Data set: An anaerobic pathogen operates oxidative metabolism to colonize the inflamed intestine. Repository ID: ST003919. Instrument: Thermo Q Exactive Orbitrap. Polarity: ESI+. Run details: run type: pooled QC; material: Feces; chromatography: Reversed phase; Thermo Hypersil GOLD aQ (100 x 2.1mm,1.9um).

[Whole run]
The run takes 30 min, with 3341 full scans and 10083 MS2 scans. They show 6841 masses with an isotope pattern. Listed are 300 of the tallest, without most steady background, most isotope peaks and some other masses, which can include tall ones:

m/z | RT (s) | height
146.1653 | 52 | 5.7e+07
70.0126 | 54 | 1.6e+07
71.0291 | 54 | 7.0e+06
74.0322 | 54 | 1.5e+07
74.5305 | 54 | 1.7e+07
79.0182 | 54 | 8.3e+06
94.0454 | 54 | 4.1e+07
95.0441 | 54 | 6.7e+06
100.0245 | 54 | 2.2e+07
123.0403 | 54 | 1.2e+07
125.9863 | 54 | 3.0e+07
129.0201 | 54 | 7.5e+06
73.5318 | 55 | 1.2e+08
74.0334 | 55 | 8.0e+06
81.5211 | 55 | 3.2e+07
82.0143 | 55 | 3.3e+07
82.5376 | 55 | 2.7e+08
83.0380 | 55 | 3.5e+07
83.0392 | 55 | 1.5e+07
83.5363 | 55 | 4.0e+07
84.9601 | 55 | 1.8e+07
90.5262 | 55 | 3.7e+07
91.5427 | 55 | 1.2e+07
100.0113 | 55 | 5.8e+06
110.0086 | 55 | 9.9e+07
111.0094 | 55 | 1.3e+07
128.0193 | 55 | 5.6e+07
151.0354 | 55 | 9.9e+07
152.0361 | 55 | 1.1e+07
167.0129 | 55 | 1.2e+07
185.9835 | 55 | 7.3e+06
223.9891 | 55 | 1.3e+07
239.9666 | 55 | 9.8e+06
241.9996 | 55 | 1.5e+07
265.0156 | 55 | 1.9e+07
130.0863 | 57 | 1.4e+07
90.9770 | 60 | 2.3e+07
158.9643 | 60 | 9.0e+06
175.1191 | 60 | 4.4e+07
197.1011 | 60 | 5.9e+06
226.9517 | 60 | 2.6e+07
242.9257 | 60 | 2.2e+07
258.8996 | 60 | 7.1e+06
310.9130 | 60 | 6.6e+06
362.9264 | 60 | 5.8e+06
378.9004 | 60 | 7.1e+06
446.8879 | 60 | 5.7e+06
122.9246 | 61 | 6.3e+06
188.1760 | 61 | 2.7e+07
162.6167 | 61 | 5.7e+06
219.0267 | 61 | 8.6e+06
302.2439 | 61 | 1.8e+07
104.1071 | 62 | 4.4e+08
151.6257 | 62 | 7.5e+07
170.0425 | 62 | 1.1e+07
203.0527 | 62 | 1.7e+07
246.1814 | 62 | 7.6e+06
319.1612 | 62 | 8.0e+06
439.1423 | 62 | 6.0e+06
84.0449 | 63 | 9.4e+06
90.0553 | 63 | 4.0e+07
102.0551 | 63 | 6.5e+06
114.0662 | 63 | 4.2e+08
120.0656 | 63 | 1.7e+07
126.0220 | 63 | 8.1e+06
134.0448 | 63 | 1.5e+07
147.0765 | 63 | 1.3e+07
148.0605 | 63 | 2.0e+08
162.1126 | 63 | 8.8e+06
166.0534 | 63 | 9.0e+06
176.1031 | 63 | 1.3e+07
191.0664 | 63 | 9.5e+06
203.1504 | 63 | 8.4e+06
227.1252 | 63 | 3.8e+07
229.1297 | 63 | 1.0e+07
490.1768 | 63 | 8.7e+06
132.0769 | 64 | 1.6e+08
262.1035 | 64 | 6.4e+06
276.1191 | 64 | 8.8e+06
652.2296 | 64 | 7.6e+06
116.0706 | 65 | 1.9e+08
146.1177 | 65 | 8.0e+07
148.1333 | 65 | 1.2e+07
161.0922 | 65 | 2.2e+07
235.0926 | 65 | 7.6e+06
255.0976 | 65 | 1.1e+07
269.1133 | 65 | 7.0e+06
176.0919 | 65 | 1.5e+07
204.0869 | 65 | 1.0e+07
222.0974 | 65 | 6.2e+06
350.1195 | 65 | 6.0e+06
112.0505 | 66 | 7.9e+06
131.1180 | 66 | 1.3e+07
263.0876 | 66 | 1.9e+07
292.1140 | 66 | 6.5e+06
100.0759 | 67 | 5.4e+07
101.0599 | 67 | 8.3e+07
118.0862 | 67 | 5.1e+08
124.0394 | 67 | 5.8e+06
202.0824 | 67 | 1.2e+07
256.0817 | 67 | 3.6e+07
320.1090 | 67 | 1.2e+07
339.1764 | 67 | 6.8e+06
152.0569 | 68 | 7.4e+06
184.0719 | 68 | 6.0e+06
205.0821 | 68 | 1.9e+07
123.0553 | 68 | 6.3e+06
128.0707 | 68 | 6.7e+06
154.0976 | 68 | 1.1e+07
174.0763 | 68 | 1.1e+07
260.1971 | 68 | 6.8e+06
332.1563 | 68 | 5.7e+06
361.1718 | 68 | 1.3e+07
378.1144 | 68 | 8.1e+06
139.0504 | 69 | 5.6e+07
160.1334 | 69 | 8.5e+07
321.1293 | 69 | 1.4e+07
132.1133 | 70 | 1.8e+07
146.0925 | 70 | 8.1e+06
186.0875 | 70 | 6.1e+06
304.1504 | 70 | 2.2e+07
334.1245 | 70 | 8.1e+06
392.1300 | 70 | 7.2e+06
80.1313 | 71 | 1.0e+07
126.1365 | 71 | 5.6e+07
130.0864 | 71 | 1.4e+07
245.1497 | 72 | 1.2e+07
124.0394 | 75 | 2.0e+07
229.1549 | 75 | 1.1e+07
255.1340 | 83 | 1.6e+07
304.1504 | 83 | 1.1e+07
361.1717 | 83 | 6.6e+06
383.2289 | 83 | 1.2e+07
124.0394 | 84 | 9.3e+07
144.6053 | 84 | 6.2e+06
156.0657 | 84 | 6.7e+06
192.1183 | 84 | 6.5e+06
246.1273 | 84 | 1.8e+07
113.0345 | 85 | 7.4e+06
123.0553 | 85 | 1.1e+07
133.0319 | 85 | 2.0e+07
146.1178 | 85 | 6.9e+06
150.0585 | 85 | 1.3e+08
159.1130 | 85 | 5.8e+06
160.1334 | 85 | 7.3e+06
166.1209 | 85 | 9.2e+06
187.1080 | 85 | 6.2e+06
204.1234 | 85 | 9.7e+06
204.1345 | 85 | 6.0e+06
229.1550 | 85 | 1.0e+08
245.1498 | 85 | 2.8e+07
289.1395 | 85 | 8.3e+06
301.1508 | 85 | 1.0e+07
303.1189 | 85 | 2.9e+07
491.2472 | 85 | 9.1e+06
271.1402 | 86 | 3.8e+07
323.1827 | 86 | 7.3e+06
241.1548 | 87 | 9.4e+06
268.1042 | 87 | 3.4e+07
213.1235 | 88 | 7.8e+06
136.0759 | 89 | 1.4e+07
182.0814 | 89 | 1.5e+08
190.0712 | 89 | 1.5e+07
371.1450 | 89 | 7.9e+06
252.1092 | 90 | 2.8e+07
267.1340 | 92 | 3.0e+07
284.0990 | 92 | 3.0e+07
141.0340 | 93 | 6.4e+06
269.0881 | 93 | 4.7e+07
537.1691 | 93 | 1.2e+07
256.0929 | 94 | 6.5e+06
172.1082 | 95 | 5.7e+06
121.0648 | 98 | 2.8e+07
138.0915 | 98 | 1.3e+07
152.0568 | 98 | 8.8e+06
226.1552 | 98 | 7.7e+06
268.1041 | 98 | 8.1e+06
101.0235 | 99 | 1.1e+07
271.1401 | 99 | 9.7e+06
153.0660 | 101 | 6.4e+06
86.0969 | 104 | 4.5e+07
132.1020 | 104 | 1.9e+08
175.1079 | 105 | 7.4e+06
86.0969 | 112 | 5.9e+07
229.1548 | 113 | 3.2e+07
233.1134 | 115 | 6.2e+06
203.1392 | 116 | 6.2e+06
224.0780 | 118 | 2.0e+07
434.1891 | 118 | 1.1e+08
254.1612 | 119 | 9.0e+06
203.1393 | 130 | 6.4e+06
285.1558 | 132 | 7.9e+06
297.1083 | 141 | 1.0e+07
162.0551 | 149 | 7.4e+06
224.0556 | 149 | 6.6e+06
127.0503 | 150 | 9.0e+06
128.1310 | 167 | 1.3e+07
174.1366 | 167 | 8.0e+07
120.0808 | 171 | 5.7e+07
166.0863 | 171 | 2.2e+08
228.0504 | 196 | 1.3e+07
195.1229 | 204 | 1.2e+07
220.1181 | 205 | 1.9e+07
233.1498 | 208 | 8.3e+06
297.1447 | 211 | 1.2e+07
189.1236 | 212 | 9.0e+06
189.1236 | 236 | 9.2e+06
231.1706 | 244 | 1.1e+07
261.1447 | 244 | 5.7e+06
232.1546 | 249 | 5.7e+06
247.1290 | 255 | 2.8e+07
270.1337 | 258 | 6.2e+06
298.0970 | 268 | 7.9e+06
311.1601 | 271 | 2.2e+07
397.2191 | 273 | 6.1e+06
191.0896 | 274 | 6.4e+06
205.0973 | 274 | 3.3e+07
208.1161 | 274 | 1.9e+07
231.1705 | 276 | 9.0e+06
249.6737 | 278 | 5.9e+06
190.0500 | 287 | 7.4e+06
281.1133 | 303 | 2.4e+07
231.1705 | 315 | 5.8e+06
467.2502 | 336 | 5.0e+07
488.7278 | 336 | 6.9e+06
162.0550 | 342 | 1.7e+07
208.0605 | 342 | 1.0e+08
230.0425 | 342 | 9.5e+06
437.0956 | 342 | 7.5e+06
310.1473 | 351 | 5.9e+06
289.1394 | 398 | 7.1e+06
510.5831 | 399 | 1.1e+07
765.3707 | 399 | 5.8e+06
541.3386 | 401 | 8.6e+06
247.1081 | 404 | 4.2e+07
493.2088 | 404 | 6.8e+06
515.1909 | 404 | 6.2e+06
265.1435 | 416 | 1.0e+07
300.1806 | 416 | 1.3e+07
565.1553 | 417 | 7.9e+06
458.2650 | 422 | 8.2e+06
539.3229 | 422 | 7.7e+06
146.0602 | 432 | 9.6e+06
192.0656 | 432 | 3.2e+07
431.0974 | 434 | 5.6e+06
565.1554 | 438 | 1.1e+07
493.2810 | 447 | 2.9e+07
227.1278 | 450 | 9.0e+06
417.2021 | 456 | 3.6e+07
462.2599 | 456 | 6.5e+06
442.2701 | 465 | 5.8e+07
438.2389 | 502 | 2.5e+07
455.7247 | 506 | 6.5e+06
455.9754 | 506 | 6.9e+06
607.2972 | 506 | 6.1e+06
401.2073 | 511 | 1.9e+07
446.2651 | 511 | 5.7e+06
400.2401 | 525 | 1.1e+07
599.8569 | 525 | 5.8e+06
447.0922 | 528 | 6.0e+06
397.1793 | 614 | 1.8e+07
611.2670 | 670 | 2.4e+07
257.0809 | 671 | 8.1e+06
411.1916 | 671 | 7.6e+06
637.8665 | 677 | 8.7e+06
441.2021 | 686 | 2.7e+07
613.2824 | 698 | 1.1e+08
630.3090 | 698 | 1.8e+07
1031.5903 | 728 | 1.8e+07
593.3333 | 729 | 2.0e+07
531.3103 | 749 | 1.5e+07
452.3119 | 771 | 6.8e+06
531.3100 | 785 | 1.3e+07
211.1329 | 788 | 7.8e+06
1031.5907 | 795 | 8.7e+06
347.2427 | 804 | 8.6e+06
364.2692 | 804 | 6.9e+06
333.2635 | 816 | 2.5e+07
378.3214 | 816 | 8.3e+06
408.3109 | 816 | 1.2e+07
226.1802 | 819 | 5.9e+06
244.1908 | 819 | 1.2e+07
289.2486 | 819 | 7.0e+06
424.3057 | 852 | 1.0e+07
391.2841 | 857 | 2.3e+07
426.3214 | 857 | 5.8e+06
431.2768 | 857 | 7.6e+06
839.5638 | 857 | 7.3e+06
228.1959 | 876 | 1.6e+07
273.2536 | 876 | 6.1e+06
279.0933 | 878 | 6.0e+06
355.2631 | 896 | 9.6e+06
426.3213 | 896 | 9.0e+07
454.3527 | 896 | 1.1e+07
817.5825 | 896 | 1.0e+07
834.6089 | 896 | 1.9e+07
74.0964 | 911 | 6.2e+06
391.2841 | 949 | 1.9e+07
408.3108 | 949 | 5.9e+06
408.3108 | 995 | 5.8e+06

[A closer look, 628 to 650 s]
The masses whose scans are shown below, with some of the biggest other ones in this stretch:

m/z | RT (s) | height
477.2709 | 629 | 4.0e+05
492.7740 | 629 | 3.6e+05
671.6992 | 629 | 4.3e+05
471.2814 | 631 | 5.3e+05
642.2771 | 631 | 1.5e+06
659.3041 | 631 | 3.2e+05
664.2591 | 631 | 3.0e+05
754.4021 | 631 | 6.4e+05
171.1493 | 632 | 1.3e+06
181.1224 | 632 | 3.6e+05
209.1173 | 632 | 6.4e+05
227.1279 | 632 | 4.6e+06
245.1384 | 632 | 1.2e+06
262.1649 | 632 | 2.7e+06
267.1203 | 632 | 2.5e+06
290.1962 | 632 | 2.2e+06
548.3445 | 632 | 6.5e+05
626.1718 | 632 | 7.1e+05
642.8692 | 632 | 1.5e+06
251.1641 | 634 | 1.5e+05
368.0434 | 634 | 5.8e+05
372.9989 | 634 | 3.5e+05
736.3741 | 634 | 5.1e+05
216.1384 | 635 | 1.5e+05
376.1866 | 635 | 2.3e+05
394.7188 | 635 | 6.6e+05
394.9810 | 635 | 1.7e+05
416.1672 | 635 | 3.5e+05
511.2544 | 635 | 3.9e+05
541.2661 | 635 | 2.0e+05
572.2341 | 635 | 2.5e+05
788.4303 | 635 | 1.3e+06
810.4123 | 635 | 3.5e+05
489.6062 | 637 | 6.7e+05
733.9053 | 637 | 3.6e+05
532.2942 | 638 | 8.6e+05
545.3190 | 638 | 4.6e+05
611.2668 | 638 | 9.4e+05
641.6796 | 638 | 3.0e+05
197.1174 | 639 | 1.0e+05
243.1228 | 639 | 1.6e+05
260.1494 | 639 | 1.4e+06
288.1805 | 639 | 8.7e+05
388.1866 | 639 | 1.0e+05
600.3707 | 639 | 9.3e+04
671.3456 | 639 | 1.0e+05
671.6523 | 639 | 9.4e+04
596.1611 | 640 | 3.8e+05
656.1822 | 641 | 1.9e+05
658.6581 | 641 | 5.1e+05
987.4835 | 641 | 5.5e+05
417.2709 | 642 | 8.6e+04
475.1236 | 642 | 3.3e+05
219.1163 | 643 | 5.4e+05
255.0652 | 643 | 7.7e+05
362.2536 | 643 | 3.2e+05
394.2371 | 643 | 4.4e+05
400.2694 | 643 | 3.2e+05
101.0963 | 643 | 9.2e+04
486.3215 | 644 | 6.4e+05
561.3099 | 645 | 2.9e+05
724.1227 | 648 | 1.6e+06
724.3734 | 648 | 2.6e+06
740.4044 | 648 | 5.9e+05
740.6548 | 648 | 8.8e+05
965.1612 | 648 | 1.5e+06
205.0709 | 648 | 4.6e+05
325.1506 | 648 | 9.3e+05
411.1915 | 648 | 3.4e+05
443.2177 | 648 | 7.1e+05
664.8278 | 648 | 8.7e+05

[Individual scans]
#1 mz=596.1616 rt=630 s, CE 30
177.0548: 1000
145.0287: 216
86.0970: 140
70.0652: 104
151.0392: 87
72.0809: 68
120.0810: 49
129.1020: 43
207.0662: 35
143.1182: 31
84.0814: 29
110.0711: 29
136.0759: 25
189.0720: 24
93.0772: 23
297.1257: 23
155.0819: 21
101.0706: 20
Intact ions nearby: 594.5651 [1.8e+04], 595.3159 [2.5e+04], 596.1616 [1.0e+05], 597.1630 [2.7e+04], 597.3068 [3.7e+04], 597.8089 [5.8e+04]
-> Composition C26H30NO15+; not identified further.

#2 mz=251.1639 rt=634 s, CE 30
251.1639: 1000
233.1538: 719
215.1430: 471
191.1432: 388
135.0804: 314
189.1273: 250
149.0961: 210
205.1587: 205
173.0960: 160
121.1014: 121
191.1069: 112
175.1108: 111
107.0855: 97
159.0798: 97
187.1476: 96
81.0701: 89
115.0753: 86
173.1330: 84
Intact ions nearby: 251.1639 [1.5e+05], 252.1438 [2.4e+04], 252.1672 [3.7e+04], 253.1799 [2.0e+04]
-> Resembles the [M+H-H2O]+ spectrum of 5-(6-Methyl-6-hydroxyheptyl)furan-2(5H)-one (CC(C)(O)CCCCCC1C=CC(=O)O1, m/z 195.1380); the precursor differs by +C3H4O. Ion formula C15H23O3+. The formula is firmer than the structure.

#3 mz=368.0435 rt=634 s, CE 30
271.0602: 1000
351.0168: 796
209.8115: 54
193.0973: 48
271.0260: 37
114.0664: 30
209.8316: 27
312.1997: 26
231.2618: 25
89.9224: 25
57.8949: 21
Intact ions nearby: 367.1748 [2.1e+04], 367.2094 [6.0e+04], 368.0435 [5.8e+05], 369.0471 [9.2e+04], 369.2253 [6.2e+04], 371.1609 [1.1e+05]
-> Assigned product ions: 351.0168 C15H11O8S+, 271.0602 C15H11O5+. Likely formula C15H10O8S ([M+NH4]+, ion C15H14NO8S+).

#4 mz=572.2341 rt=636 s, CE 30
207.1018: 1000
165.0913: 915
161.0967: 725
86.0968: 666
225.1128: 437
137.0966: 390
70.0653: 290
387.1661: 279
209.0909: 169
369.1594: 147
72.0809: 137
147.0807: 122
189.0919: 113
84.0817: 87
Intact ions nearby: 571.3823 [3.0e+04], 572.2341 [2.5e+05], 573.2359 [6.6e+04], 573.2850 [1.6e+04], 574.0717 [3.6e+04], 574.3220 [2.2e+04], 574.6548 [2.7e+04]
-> Fragment formulas: 387.1661 C18H27O9+, 225.1128 C12H17O4+, 207.1018 C12H15O3+, 165.0913 C10H13O2+, 161.0967 C11H13O+, 137.0966 C9H13O+. Composition C26H38NO13+; not identified further.

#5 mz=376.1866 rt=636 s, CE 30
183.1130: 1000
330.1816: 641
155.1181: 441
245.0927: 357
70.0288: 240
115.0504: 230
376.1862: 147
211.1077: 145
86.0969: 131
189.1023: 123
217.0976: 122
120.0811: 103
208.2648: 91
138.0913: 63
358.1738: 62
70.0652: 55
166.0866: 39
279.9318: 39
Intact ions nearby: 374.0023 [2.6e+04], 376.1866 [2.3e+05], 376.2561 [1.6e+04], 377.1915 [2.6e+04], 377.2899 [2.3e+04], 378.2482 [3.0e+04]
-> Fragment formulas: 330.1816 C18H24N3O3+, 183.1130 C9H15N2O2+. Composition C19H26N3O5+; not identified further.

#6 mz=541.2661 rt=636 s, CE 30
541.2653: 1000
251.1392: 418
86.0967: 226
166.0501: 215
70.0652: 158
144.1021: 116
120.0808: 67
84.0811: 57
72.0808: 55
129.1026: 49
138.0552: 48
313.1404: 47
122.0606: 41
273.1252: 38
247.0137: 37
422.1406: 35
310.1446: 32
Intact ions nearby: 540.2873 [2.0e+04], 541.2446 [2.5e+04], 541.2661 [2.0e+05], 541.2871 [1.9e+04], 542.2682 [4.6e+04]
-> Ranked ion formulas (unconfirmed): C28H37N4O7+ 0.35. Low-mass fragments fit 144.1021 C7H14NO2+, 120.0808 C8H10N+, 86.0967 C5H12N+, 84.0811 C5H10N+, 70.0652 C4H8N+.

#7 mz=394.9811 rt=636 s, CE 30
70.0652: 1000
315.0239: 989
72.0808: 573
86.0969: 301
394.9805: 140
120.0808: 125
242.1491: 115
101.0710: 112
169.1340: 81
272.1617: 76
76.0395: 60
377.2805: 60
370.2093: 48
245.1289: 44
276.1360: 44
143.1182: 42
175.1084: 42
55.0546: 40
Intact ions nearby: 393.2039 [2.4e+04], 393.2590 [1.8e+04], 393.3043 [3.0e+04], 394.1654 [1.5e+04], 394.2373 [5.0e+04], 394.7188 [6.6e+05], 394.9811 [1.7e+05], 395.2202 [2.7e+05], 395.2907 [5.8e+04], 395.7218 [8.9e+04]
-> Comes out with scan 3, and together they fit one molecule, C15H10O8S, as [M+NH4]+ there and [M+2Na-H]+ here. From this scan alone: Precursor loses SO3 to 315.0239. Low-mass fragments fit 120.0808 C8H10N+, 101.0710 C4H9N2O+, 86.0969 C5H12N+, 72.0808 C4H10N+, 70.0652 C4H8N+. The spectrum may be mixed.

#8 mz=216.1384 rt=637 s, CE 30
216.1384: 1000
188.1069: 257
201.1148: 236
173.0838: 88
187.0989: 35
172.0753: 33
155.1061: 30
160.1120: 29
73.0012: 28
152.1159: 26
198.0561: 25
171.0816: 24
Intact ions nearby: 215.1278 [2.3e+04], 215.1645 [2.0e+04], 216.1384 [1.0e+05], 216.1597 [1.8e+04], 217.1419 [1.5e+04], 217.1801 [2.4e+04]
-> Fragment formulas: 188.1069 C12H14NO+, 172.0753 C11H10NO+, 171.0816 C12H11O+, 160.1120 C11H14N+. Likely formula C14H17NO ([M+H]+, ion C14H18NO+).
Candidates for C14H17NO [M+H]+, with the chance of each: 1-(4-ethoxyphenyl)-2,5-dimethylpyrrole, CCOc1ccc(-n2c(C)ccc2C)cc1 0.07; 6-ethoxy-N,N-dimethylnaphthalen-1-amine, CCOc1ccc2c(N(C)C)cccc2c1 0.03; not listed 0.90

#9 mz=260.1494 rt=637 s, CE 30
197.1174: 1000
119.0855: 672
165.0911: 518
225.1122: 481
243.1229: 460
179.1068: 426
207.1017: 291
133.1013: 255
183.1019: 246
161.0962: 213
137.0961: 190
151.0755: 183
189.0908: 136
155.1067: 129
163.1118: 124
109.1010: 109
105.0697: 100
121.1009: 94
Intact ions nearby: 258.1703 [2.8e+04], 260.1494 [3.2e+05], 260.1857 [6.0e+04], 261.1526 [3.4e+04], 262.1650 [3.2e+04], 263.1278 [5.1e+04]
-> Peaks explained: 243.1229 C12H19O5+, 225.1122 C12H17O4+, 197.1174 C11H17O3+, 179.1068 C11H15O2+, 165.0911 C10H13O2+, 119.0855 C9H11+. Composition C12H22NO5+; not identified further.

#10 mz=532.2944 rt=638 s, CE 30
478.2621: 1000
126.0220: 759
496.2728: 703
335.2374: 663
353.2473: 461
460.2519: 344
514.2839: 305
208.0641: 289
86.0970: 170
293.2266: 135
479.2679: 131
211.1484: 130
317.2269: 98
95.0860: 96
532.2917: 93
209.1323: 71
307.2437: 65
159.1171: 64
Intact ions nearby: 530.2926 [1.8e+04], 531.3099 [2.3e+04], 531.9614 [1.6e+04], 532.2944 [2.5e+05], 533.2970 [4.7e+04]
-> Assigned ions: 496.2728 C26H42NO6S+, 478.2621 C26H40NO5S+, 126.0220 C2H8NO3S+. Likely formula C26H45NO8S ([M+H]+, ion C26H46NO8S+).
Candidates for C26H45NO8S [M+H]+, with the chance of each: CC(CCC(=O)NCCS(=O)(=O)O)C1CCC2C3C(O)CC4C(O)C(O)CCC4(C)C3CC(O)C12C 0.09; CC(CCC(=O)NCCS(=O)(=O)O)C1CCC2(O)C3C(O)CC4CC(O)CC(O)C4(C)C3CCC12C 0.05; CC(CC(O)C(=O)NCCS(=O)(=O)O)C1CC(O)C2C3C(O)CC4CC(O)CCC4(C)C3CCC12C 0.05; CC(CCC(=O)NCCS(=O)(=O)O)C1CCC2C3C(O)C(O)C4CC(O)CCC4(C)C3CC(O)C12C (in silico) 0.03; not listed 0.78

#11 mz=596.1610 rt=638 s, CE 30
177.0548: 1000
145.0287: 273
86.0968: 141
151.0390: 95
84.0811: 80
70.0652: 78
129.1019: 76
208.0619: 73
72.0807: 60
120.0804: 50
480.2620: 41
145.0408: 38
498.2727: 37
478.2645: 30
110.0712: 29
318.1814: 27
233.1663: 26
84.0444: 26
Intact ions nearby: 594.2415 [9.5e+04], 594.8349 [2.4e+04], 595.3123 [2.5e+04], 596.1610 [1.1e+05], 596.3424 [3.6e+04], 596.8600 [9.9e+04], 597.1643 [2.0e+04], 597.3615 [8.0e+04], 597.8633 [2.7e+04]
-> Assigned product ions: 177.0548 C10H9O3+, 151.0390 C8H7O3+, 145.0287 C9H5O2+. Composition C26H30NO15+; not identified further.

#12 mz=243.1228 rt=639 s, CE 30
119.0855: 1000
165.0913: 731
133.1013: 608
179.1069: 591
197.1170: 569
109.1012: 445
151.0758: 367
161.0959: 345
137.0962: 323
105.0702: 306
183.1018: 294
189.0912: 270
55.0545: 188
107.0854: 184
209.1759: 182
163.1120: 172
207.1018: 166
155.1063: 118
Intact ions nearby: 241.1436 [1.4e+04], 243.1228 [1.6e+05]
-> Appears at about the same time as scan 9, whose fragments include this mass, so it may be a piece formed before the scan. From this scan alone: Assigned product ions: 197.1170 C11H17O3+, 179.1069 C11H15O2+, 165.0913 C10H13O2+, 133.1013 C10H13+, 119.0855 C9H11+, 109.1012 C8H13+. Composition C12H19O5+; not identified further.

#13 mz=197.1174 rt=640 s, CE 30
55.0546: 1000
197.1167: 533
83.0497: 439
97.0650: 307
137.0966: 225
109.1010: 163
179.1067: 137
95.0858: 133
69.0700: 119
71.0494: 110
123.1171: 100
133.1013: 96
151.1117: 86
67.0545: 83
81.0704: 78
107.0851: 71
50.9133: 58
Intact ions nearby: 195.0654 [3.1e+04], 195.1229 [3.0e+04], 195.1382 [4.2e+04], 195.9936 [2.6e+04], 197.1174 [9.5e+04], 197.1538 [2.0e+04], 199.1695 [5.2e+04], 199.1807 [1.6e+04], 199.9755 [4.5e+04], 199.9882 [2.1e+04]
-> Comes out with scan 9, whose fragments include this mass, so it may be a piece broken off in the ion source. Going by this scan only: Composition C11H17O3+; not identified further.

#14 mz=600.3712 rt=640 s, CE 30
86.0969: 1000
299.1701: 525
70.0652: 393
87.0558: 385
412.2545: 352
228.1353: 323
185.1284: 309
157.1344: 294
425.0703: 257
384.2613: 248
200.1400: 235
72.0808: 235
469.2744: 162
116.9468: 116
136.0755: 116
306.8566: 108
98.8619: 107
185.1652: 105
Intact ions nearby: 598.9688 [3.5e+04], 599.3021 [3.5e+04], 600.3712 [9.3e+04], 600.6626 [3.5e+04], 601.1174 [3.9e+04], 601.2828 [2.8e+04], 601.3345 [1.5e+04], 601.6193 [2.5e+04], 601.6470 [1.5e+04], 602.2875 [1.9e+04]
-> Tentative composition C27H50N7O8+. This spectrum alone may not be enough to confirm it.

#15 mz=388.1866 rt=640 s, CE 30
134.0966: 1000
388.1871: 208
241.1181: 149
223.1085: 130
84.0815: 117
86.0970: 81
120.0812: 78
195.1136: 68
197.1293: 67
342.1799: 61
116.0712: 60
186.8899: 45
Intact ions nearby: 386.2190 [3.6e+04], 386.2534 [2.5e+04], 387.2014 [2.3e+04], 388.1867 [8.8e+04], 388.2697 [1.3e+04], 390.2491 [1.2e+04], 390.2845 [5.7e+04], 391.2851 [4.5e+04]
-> Peaks explained: 241.1181 C11H17N2O4+, 223.1085 C11H15N2O3+, 134.0966 C9H12N+, 120.0812 C8H10N+, 86.0970 C5H12N+, 84.0815 C5H10N+. Likely formula C20H25N3O5 ([M+H]+, ion C20H26N3O5+).

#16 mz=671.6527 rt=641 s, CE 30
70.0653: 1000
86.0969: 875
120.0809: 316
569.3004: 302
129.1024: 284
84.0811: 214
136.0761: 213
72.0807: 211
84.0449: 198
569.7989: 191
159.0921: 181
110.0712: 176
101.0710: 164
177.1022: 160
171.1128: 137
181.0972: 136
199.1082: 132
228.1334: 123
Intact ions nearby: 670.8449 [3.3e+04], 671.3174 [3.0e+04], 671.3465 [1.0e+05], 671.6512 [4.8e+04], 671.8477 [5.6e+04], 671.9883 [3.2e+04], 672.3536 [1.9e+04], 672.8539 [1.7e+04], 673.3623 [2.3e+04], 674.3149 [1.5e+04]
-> Low-mass fragments fit 129.1024 C6H13N2O+, 120.0809 C8H10N+, 86.0969 C5H12N+, 84.0811 C5H10N+, 70.0653 C4H8N+. The spectrum may be mixed.

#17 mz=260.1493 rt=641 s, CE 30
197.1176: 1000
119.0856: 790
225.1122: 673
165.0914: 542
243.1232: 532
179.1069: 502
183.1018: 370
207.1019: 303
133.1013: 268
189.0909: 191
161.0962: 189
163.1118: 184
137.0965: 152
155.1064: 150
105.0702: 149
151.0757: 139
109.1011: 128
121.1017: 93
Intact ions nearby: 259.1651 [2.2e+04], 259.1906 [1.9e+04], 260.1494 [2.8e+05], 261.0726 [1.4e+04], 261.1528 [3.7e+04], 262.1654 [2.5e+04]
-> Peaks explained: 197.1176 C11H17O3+, 119.0856 C9H11+. Composition C12H22NO5+; not identified further.

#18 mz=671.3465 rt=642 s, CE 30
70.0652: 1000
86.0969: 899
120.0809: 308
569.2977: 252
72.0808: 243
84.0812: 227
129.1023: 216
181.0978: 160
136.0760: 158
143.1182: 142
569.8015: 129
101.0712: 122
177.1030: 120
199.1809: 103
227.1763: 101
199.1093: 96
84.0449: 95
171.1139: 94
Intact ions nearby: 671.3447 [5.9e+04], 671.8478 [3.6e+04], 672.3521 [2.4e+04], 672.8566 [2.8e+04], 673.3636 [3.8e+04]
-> Low-mass fragments fit 120.0809 C8H10N+, 86.0969 C5H12N+, 84.0812 C5H10N+, 72.0808 C4H10N+, 70.0652 C4H8N+.

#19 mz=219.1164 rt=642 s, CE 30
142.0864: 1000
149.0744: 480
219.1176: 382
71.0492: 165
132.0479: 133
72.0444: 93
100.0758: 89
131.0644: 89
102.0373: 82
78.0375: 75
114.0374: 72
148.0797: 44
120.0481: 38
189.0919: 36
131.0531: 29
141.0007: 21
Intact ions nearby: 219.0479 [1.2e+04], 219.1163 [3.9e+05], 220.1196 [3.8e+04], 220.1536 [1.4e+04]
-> Assigned product ions: 149.0744 C5H13N2OS+, 142.0864 C7H12NO2+. Composition C9H19N2O2S+; not identified further. Class: Carboxylic acids and derivatives. May be an in-source fragment.

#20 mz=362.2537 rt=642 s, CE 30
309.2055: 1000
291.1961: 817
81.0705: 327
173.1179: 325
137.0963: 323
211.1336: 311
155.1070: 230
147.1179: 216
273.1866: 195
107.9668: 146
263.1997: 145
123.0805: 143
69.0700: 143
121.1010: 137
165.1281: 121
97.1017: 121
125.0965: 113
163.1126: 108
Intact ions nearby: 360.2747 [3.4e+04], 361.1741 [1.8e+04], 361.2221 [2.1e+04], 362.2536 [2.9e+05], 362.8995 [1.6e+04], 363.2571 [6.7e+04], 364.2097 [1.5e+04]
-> Peaks explained: 309.2055 C18H29O4+, 291.1961 C18H27O3+, 173.1179 C9H17O3+, 81.0705 C6H9+. Likely formula C18H32O6 ([M+NH4]+, ion C18H36NO6+).

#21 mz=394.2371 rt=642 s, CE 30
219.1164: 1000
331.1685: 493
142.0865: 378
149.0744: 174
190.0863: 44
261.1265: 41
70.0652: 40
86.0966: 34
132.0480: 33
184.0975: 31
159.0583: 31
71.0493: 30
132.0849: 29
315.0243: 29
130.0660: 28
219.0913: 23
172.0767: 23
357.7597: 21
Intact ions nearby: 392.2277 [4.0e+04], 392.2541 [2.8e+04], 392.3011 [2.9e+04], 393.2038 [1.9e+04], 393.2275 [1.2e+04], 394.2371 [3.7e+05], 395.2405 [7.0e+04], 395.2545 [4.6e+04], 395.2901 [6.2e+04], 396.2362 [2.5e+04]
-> Ranked ion formulas (unconfirmed): C17H36N3O5S+ 0.50; C25H32NO3+ 0.26. Top candidate: [M+H]+ of C17H35N3O5S. Under C17H36N3O5S+: fragments: 331.1685 C15H27N2O4S+, 261.1265 C11H21N2O3S+, 219.1164 C9H19N2O2S+, 190.0863 C11H12NO2+, 149.0744 C5H13N2OS+, 142.0865 C7H12NO2+.

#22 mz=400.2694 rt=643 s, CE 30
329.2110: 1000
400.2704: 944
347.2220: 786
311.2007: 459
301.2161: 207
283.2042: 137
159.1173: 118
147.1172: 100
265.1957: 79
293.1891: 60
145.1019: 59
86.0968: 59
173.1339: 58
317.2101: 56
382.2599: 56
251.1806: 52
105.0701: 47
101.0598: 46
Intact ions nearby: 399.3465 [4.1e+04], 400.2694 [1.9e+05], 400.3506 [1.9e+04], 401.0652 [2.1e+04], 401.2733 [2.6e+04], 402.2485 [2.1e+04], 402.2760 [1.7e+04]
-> Fragment formulas: 347.2220 C21H31O4+, 329.2110 C21H29O3+. Likely formula C21H34O6 ([M+NH4]+, ion C21H38NO6+).

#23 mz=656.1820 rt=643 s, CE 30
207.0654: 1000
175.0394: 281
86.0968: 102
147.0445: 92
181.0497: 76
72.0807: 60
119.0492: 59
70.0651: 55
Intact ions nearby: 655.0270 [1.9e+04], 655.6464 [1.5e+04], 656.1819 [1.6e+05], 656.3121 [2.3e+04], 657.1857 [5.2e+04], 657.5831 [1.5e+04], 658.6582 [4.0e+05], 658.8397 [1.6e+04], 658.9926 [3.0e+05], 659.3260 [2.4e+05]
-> Assigned ions: 207.0654 C11H11O4+, 181.0497 C9H9O4+, 175.0394 C10H7O3+, 147.0445 C9H7O2+, 119.0492 C8H7O+. Composition C28H34NO17+; not identified further.

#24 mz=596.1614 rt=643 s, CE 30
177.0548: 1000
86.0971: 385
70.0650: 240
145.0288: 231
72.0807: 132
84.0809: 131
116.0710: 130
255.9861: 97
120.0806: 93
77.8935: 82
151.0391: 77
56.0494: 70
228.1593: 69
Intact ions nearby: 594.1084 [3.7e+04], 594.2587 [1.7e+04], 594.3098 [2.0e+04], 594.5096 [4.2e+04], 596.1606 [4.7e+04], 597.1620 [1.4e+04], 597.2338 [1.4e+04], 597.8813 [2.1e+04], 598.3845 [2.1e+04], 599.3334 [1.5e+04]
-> Peaks explained: 177.0548 C10H9O3+, 145.0288 C9H5O2+. Composition C26H30NO15+; not identified further.

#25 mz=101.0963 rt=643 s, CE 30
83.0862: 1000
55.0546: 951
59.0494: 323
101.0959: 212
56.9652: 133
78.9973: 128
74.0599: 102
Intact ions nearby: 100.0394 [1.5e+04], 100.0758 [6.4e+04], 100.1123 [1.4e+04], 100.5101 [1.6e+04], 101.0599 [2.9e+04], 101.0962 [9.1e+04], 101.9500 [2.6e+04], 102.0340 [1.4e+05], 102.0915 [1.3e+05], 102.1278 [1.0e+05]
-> Fragments: 83.0862 C6H11+, 59.0494 C3H7O+, 55.0546 C4H7+. Composition C6H13O+; not identified further.
Candidates, with the chance of each: Pinacol, CC(C)(O)C(C)(C)O as [M+H-H2O]+ 0.17; Ethyl isopropyl ketone, CCC(=O)C(C)C as [M+H]+ 0.04; not listed 0.79

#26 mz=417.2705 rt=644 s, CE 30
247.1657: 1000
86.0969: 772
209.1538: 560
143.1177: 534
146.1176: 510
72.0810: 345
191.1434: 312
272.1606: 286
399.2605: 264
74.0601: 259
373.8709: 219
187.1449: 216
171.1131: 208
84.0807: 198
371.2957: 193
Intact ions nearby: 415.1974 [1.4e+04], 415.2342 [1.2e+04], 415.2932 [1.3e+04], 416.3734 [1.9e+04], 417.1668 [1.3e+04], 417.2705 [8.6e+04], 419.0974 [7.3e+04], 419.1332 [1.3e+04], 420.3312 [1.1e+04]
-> Likely formula C19H36N4O6 ([M+H]+, ion C19H37N4O6+).

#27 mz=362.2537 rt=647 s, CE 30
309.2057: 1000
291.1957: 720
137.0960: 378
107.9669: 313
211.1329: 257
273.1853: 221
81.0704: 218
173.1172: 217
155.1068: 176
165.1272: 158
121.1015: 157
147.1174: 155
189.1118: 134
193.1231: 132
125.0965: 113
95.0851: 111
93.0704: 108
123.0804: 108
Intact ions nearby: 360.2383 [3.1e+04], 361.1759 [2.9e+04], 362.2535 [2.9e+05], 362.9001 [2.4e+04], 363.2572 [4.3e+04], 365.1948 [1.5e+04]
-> Fragments: 309.2057 C18H29O4+, 291.1957 C18H27O3+, 273.1853 C18H25O2+, 173.1172 C9H17O3+, 137.0960 C9H13O+, 81.0704 C6H9+. Likely formula C18H32O6 ([M+NH4]+, ion C18H36NO6+).

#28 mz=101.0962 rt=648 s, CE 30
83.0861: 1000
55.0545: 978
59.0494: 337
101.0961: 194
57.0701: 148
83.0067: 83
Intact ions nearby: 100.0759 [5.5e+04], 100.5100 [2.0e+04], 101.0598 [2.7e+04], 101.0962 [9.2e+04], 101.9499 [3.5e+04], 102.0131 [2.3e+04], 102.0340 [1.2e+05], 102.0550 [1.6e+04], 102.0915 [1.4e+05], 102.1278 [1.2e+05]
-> Assigned product ions: 83.0861 C6H11+, 59.0494 C3H7O+, 55.0545 C4H7+. Likely formula C6H12O ([M+H]+, ion C6H13O+).

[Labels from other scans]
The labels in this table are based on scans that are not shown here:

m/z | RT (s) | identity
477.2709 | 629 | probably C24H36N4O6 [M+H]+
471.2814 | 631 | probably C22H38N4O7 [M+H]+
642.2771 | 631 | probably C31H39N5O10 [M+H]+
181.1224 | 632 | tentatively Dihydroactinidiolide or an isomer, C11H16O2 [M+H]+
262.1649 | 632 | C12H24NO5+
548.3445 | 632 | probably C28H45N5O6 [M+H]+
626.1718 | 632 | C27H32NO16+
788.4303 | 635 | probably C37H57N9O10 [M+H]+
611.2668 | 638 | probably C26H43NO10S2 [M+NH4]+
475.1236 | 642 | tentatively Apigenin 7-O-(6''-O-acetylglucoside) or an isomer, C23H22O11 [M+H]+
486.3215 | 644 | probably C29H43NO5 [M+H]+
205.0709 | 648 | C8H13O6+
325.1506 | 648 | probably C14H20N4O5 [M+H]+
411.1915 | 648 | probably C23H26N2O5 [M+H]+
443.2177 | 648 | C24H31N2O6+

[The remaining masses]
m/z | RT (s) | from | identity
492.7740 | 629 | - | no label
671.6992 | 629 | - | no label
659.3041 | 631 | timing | probably [M+NH4]+ of the molecule that gives 642.2771 (C31H39N5O10)
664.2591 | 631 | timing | probably [M+Na]+ of the molecule that gives 642.2771 (C31H39N5O10)
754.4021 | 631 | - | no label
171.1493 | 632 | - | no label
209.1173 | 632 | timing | probably [M+H-2H2O]+ of the molecule that gives 262.1649 (C12H20O5)
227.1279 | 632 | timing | probably [M+H-H2O]+ of the molecule that gives 262.1649 (C12H20O5)
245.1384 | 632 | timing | probably [M+H]+ of the molecule that gives 262.1649 (C12H20O5)
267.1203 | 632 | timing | probably [M+Na]+ of the molecule that gives 262.1649 (C12H20O5)
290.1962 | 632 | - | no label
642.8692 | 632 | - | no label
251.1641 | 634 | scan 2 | C15H23O3+
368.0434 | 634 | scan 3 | probably C15H10O8S [M+NH4]+
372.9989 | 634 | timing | probably [M+Na]+ of the molecule that gives 368.0434 (C15H10O8S)
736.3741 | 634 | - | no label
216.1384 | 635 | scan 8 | probably C14H17NO [M+H]+
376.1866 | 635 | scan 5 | C19H26N3O5+
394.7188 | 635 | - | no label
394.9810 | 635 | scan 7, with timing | probably [M+2Na-H]+ of the molecule that gives 368.0434 (C15H10O8S)
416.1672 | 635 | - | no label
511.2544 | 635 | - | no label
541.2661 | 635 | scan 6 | no label
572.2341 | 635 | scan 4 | C26H38NO13+
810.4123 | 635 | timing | probably [M+Na]+ of the molecule that gives 788.4303 (C37H57N9O10)
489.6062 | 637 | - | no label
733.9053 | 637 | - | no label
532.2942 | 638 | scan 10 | probably C26H45NO8S [M+H]+
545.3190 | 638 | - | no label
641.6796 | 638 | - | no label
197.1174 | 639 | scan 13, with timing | C11H17O3+, probably an in-source fragment of the molecule that gives 260.1494 (C12H22NO5+)
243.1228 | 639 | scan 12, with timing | C12H19O5+, probably an in-source fragment of the molecule that gives 260.1494 (C12H22NO5+)
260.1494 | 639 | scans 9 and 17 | C12H22NO5+
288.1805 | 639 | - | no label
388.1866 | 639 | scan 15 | probably C20H25N3O5 [M+H]+
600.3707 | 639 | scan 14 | tentatively C27H50N7O8+
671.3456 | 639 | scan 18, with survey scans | probably an isotope peak of 670.8468
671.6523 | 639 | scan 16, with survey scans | probably an isotope peak of 671.3179
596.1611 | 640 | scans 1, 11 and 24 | C26H30NO15+
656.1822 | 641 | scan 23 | C28H34NO17+
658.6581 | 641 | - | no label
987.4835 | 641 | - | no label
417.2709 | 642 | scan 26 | probably C19H36N4O6 [M+H]+
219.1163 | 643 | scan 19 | C9H19N2O2S+
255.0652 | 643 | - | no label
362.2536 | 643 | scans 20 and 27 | probably C18H32O6 [M+NH4]+
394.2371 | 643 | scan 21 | no label
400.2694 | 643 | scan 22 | probably C21H34O6 [M+NH4]+
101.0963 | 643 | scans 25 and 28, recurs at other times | probably C6H12O [M+H]+ (perhaps background, or a peak's tail)
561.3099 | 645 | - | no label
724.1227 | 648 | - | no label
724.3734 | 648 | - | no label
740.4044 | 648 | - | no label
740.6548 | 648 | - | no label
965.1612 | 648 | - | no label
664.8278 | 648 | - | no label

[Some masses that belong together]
- At 631 s, 3 masses probably come from one molecule, C31H39N5O10: 642.2771 [M+H]+, 664.2591 [M+Na]+ and 659.3041 [M+NH4]+.
- At 632 s, 5 masses probably come from one molecule, C12H20O5: 262.1649 [M+NH4]+, 245.1384 [M+H]+, 267.1203 [M+Na]+, 227.1279 [M+H-H2O]+ and 209.1173 [M+H-2H2O]+.
- At 634 s, 3 masses probably come from one molecule, C15H10O8S: 368.0434 [M+NH4]+, 372.9989 [M+Na]+ and 394.9810 [M+2Na-H]+.
- At 635 s, 2 masses probably come from one molecule, C37H57N9O10: 788.4303 [M+H]+ and 810.4123 [M+Na]+.